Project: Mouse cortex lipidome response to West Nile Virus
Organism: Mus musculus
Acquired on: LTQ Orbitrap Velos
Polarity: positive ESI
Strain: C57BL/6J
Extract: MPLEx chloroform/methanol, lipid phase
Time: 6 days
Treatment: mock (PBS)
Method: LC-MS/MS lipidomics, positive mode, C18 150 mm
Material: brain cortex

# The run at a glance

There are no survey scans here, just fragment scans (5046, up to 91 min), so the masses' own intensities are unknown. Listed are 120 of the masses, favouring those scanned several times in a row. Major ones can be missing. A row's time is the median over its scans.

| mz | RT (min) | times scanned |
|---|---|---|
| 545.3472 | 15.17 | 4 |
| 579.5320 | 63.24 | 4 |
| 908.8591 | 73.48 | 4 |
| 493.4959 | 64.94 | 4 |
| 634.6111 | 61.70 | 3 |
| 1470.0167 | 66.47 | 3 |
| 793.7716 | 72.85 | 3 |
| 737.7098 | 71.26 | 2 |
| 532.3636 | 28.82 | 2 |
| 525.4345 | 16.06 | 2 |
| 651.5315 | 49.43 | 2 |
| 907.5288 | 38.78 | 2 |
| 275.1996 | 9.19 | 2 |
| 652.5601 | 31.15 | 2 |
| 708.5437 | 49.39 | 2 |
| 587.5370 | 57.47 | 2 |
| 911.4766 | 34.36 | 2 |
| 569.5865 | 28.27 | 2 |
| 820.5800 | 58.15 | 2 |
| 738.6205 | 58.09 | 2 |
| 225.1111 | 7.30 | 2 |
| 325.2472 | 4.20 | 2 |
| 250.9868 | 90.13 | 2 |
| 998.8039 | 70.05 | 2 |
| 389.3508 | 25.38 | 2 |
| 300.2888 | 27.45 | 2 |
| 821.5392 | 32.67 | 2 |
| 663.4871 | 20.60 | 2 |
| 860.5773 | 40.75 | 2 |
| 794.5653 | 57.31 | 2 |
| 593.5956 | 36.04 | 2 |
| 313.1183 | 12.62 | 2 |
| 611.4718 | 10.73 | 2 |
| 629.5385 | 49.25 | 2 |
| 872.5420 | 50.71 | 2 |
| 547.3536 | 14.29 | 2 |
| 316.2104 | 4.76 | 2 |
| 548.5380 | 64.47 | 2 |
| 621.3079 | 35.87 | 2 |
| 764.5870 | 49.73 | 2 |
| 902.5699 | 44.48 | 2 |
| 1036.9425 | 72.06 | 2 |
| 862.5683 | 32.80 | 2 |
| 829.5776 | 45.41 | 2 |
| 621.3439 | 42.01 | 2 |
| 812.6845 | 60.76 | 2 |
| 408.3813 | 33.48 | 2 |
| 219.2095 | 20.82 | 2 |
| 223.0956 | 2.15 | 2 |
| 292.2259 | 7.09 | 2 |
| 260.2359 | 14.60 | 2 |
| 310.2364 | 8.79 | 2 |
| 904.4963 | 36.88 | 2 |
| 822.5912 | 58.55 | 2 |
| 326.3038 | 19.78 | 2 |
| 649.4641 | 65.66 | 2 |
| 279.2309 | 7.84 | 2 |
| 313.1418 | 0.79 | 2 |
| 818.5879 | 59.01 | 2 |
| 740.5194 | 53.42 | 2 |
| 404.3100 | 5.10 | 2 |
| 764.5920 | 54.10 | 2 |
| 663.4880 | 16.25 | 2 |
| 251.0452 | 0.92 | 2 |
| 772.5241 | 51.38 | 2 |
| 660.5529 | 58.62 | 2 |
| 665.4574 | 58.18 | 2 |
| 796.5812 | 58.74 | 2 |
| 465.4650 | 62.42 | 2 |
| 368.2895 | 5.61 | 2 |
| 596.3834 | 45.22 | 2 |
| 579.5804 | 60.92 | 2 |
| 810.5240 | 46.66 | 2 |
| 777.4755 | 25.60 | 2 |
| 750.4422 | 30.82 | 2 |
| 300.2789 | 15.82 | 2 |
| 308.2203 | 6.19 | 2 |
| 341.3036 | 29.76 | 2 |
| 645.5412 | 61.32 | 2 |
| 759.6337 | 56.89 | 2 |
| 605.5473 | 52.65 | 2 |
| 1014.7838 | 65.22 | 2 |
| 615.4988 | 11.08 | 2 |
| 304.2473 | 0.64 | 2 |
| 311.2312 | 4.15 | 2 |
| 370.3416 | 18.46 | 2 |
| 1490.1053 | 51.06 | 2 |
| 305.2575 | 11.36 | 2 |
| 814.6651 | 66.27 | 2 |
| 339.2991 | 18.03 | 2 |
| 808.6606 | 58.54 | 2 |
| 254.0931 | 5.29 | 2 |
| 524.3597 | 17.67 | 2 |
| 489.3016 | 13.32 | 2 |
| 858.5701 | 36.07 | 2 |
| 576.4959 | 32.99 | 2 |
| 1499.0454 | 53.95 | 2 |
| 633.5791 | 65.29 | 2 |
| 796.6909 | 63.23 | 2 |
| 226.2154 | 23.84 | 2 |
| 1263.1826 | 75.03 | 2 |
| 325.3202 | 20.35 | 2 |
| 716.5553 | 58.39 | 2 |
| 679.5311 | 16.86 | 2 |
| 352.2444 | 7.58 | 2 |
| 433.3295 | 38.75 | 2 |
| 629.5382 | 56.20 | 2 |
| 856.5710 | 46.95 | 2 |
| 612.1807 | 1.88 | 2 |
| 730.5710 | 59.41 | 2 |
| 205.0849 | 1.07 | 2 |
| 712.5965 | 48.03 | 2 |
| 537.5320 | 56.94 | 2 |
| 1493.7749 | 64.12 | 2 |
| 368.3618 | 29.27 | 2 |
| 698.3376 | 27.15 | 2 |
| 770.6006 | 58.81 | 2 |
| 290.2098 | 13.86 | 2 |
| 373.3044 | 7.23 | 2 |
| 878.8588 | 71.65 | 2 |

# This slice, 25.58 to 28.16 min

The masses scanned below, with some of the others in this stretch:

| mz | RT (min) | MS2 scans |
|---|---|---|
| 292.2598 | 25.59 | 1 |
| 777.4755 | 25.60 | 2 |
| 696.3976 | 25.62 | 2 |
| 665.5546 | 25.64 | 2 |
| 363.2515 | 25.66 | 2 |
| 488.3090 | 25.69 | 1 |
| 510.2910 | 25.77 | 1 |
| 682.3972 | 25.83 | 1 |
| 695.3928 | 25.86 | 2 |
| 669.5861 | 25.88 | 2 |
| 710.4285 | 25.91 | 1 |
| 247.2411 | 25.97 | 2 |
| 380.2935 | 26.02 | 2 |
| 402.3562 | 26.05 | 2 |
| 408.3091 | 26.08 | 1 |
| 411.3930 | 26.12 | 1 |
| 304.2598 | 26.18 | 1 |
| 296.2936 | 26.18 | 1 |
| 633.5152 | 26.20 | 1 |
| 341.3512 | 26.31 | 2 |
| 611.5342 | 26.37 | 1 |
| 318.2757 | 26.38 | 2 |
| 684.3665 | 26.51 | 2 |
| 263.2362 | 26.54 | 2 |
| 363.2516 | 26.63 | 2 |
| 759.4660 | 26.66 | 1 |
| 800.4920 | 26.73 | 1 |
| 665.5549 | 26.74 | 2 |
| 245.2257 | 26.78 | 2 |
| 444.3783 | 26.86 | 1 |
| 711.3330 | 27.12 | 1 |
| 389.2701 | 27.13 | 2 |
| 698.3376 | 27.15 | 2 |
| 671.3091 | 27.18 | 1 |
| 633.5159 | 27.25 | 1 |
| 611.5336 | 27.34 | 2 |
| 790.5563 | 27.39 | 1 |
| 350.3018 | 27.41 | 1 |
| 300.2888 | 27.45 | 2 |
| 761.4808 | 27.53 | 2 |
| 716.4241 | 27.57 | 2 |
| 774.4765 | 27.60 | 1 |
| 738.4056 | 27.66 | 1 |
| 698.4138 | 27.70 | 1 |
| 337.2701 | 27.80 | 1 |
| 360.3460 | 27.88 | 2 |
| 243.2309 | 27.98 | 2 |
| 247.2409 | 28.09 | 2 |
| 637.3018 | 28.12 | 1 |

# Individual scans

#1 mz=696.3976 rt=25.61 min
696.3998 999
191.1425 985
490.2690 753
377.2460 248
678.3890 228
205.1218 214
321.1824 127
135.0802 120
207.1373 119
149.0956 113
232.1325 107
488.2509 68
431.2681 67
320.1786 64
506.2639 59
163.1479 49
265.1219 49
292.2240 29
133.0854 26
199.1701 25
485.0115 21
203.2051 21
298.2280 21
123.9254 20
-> Mass differences fit H2O to 678.3890. Ranked ion formulas (unconfirmed): C42H54N3O6+, score 0.61. If right, neutral C42H53N3O6, [M+H]+. Under C42H54N3O6+: assigned ions: 678.3890 C42H52N3O5+, 506.2639 C29H36N3O5+, 490.2690 C29H36N3O4+, 431.2681 C28H35N2O2+, 377.2460 C26H33O2+, 265.1219 C18H17O2+, 232.1325 C14H18NO2+, 207.1373 C13H19O2+, 205.1218 C13H17O2+, 191.1425 C13H19O+, 163.1479 C12H19+, 149.0956 C10H13O+, 135.0802 C9H11O+. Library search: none.

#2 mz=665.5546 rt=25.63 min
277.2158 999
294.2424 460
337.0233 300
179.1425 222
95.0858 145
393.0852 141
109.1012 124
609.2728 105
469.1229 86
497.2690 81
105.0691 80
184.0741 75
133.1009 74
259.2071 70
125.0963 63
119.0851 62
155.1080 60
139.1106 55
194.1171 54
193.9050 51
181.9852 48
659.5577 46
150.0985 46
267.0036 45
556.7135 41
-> By mass alone: 133.1009 C10H13+, 125.0963 C8H13O+, 119.0851 C9H11+, 109.1012 C8H13+, 105.0691 C8H9+, 95.0858 C7H11+. No confident formula. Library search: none.

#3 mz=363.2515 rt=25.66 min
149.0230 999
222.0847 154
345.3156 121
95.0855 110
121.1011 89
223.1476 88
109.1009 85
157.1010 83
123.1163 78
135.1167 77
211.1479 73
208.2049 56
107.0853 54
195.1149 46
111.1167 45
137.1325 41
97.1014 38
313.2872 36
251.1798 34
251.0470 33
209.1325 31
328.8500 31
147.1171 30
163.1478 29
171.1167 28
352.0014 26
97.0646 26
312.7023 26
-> C22H35O4+; most likely C22H34O4 as [M+H]+. No structure assigned. Class: Benzene and substituted derivatives. This scan alone may not settle the call.
Peaks:
157.1010 C12H13+
149.0230 C8H5O3+
137.1325 C10H17+
135.1167 C10H15+
123.1163 C9H15+
121.1011 C9H13+
111.1167 C8H15+
109.1009 C8H13+
107.0853 C8H11+
95.0855 C7H11+

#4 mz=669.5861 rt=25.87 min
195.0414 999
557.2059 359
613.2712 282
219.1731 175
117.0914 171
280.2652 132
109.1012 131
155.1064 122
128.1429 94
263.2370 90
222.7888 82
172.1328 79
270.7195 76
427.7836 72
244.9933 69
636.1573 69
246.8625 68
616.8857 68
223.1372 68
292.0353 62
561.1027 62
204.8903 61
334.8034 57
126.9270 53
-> By mass alone: 155.1064 C9H15O2+, 128.1429 C8H18N+, 117.0914 C6H13O2+, 109.1012 C8H13+. No confident formula. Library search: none.

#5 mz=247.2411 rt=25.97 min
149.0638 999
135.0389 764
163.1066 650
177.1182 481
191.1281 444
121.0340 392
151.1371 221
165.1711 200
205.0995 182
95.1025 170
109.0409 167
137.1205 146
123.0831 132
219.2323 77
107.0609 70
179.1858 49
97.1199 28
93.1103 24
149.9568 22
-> The ion is C18H31+. This scan alone may not settle the call. Much of the strong signal is not assigned to this ion.

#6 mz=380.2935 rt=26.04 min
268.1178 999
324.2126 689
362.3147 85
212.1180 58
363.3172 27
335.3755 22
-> The ion is C26H38NO+. This scan alone may not settle the call. Much of the strong signal is not assigned to this ion.

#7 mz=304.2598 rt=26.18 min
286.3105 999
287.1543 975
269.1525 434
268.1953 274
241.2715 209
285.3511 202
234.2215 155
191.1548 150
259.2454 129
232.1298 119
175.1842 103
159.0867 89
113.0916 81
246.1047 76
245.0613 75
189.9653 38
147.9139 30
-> The ion is C18H35NNaO+. Another ion of the same compound would help confirm this.

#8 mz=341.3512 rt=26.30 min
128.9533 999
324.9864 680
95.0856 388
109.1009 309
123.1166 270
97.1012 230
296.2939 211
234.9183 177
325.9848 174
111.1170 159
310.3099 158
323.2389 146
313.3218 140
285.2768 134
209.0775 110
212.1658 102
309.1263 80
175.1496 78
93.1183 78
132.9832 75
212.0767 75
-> Mass differences fit C2H4 to 313.3218, CH5N to 310.3099, C2H7N to 296.2939. By mass alone: 123.1166 C9H15+, 111.1170 C8H15+, 109.1009 C8H13+, 97.1012 C7H13+, 95.0856 C7H11+. No confident formula. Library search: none.

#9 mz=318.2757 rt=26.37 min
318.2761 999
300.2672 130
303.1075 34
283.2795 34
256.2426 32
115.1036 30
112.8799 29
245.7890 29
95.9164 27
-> The ion is C19H37NNaO+. Another ion of the same compound would help confirm this.

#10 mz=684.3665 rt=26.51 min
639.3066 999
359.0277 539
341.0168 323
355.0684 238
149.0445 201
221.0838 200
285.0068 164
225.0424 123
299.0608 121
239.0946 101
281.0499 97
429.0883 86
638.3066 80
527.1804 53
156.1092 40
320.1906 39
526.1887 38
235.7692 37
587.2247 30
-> Reads as siloxane background ion.

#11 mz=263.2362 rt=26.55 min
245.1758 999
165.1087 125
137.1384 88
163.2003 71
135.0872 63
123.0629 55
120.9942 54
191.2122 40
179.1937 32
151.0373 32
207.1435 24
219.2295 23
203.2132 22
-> The ion is C18H31O+. This scan alone may not settle the call. Much of the strong signal is not assigned to this ion.

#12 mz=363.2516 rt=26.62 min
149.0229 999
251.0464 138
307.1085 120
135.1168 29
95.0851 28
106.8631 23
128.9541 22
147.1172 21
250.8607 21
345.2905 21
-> C22H35O4+; most likely C22H34O4 as [M+H]+. No structure assigned. Class: Benzene and substituted derivatives. This scan alone may not settle the call.
Peaks:
149.0229 C8H5O3+

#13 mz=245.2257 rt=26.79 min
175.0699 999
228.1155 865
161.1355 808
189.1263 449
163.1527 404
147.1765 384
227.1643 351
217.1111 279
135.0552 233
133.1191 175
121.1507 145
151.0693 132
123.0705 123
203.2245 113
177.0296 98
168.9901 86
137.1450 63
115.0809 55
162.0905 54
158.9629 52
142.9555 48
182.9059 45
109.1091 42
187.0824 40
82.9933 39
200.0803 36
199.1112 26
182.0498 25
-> The ion is C18H29+. This scan alone may not settle the call. Much of the strong signal is not assigned to this ion.

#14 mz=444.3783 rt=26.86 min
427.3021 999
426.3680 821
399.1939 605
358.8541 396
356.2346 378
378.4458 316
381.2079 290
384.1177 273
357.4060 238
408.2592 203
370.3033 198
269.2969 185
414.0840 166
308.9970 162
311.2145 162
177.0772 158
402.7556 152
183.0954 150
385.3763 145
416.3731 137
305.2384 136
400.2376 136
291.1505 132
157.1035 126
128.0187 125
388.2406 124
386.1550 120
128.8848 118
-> Mass differences fit H2O to 426.3680. No confident formula. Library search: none.

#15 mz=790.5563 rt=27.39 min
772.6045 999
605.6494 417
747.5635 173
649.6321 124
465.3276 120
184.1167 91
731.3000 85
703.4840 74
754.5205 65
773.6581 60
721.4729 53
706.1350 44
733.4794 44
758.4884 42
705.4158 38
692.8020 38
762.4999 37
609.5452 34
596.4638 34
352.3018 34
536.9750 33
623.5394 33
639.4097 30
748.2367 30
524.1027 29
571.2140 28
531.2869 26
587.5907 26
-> Tentative composition C42H81NO10P+. Much of the strong signal is not assigned to this ion.

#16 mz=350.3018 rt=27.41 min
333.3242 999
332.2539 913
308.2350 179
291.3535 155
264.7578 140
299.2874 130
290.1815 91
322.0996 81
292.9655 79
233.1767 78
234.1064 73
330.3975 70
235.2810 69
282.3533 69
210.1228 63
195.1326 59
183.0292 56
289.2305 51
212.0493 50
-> The ion is C20H41NNaO2+. Another ion of the same compound would help confirm this.

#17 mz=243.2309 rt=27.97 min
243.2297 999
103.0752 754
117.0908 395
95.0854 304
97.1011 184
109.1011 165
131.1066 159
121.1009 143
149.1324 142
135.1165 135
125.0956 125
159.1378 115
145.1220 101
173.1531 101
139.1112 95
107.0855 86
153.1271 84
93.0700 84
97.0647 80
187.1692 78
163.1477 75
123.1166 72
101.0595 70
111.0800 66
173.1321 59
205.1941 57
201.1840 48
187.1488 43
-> Mass differences fit C4H8 to 187.1692. Ranked ion formulas (unconfirmed): C15H31O2+, score 0.82. If right, neutral C15H30O2, [M+H]+. Under C15H31O2+: assigned ions: 201.1840 C12H25O2+, 187.1692 C11H23O2+, 173.1531 C10H21O2+, 163.1477 C12H19+, 159.1378 C9H19O2+, 145.1220 C8H17O2+, 131.1066 C7H15O2+, 125.0956 C8H13O+, 123.1166 C9H15+, 121.1009 C9H13+, 117.0908 C6H13O2+, 111.0800 C7H11O+, 109.1011 C8H13+, 107.0855 C8H11+, 103.0752 C5H11O2+, 101.0595 C5H9O2+, 97.1011 C7H13+, 97.0647 C6H9O+, 95.0854 C7H11+, 93.0700 C7H9+. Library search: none.

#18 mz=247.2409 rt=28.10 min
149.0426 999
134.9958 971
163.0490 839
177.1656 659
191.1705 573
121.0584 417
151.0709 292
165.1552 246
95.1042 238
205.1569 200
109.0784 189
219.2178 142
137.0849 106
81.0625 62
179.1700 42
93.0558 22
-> The ion is C18H31+. This scan alone may not settle the call. Much of the strong signal is not assigned to this ion.

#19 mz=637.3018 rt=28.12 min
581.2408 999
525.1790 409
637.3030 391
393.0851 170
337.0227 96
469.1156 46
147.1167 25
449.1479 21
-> Mass differences fit C4H8 to 581.2408. Ranked ion formulas (unconfirmed): C33H49O10S+, score 0.11. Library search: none.

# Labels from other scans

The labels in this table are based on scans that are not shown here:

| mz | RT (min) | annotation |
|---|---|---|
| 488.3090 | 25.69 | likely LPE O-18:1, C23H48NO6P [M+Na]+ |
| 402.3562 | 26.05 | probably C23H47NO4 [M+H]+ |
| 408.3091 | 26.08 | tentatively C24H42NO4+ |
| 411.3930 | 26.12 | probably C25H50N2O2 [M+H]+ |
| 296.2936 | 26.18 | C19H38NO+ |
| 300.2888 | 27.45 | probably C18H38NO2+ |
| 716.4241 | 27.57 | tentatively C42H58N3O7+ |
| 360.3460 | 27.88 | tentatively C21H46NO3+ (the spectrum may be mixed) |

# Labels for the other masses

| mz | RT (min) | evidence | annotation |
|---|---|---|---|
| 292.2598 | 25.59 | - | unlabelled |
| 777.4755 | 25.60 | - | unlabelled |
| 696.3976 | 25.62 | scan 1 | unlabelled |
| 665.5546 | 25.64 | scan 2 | unlabelled |
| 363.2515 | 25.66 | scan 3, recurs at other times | probably C22H34O4 [M+H]+ (perhaps background, or a peak's tail) |
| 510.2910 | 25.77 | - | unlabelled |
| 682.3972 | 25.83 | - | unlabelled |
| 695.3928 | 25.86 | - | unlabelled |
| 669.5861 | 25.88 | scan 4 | unlabelled |
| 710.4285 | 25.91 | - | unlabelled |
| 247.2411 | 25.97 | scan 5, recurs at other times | probably C18H31+ (the spectrum may be mixed) (perhaps background, or a peak's tail) |
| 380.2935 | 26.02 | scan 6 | probably C26H38NO+ (the spectrum may be mixed) |
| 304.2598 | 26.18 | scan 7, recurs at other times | probably C18H35NNaO+ (perhaps background, or a peak's tail) |
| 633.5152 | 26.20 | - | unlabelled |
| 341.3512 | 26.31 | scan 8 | unlabelled |
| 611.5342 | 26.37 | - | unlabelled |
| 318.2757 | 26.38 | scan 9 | probably C19H37NNaO+ |
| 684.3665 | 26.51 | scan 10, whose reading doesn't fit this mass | unlabelled |
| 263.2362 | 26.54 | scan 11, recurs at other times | probably C18H31O+ (the spectrum may be mixed) (perhaps background, or a peak's tail) |
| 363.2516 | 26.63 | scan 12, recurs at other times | probably C22H34O4 [M+H]+ (perhaps background, or a peak's tail) |
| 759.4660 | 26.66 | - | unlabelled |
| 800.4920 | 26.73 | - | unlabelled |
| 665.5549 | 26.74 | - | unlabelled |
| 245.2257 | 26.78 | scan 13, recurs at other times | probably C18H29+ (the spectrum may be mixed) (perhaps background, or a peak's tail) |
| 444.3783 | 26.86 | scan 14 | unlabelled |
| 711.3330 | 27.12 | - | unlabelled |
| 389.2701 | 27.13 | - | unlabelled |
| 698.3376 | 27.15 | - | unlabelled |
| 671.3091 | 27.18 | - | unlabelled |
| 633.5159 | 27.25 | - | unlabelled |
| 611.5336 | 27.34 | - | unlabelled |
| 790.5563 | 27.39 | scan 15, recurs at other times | tentatively C42H81NO10P+ (the spectrum may be mixed) (perhaps background, or a peak's tail) |
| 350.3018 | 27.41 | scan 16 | probably C20H41NNaO2+ |
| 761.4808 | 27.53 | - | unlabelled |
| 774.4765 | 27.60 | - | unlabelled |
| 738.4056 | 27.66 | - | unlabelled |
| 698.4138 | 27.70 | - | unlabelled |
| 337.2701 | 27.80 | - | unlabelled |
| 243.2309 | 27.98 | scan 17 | unlabelled |
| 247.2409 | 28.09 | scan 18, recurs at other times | probably C18H31+ (the spectrum may be mixed) (perhaps background, or a peak's tail) |
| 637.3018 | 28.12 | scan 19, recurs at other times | unlabelled (perhaps background, or a peak's tail) |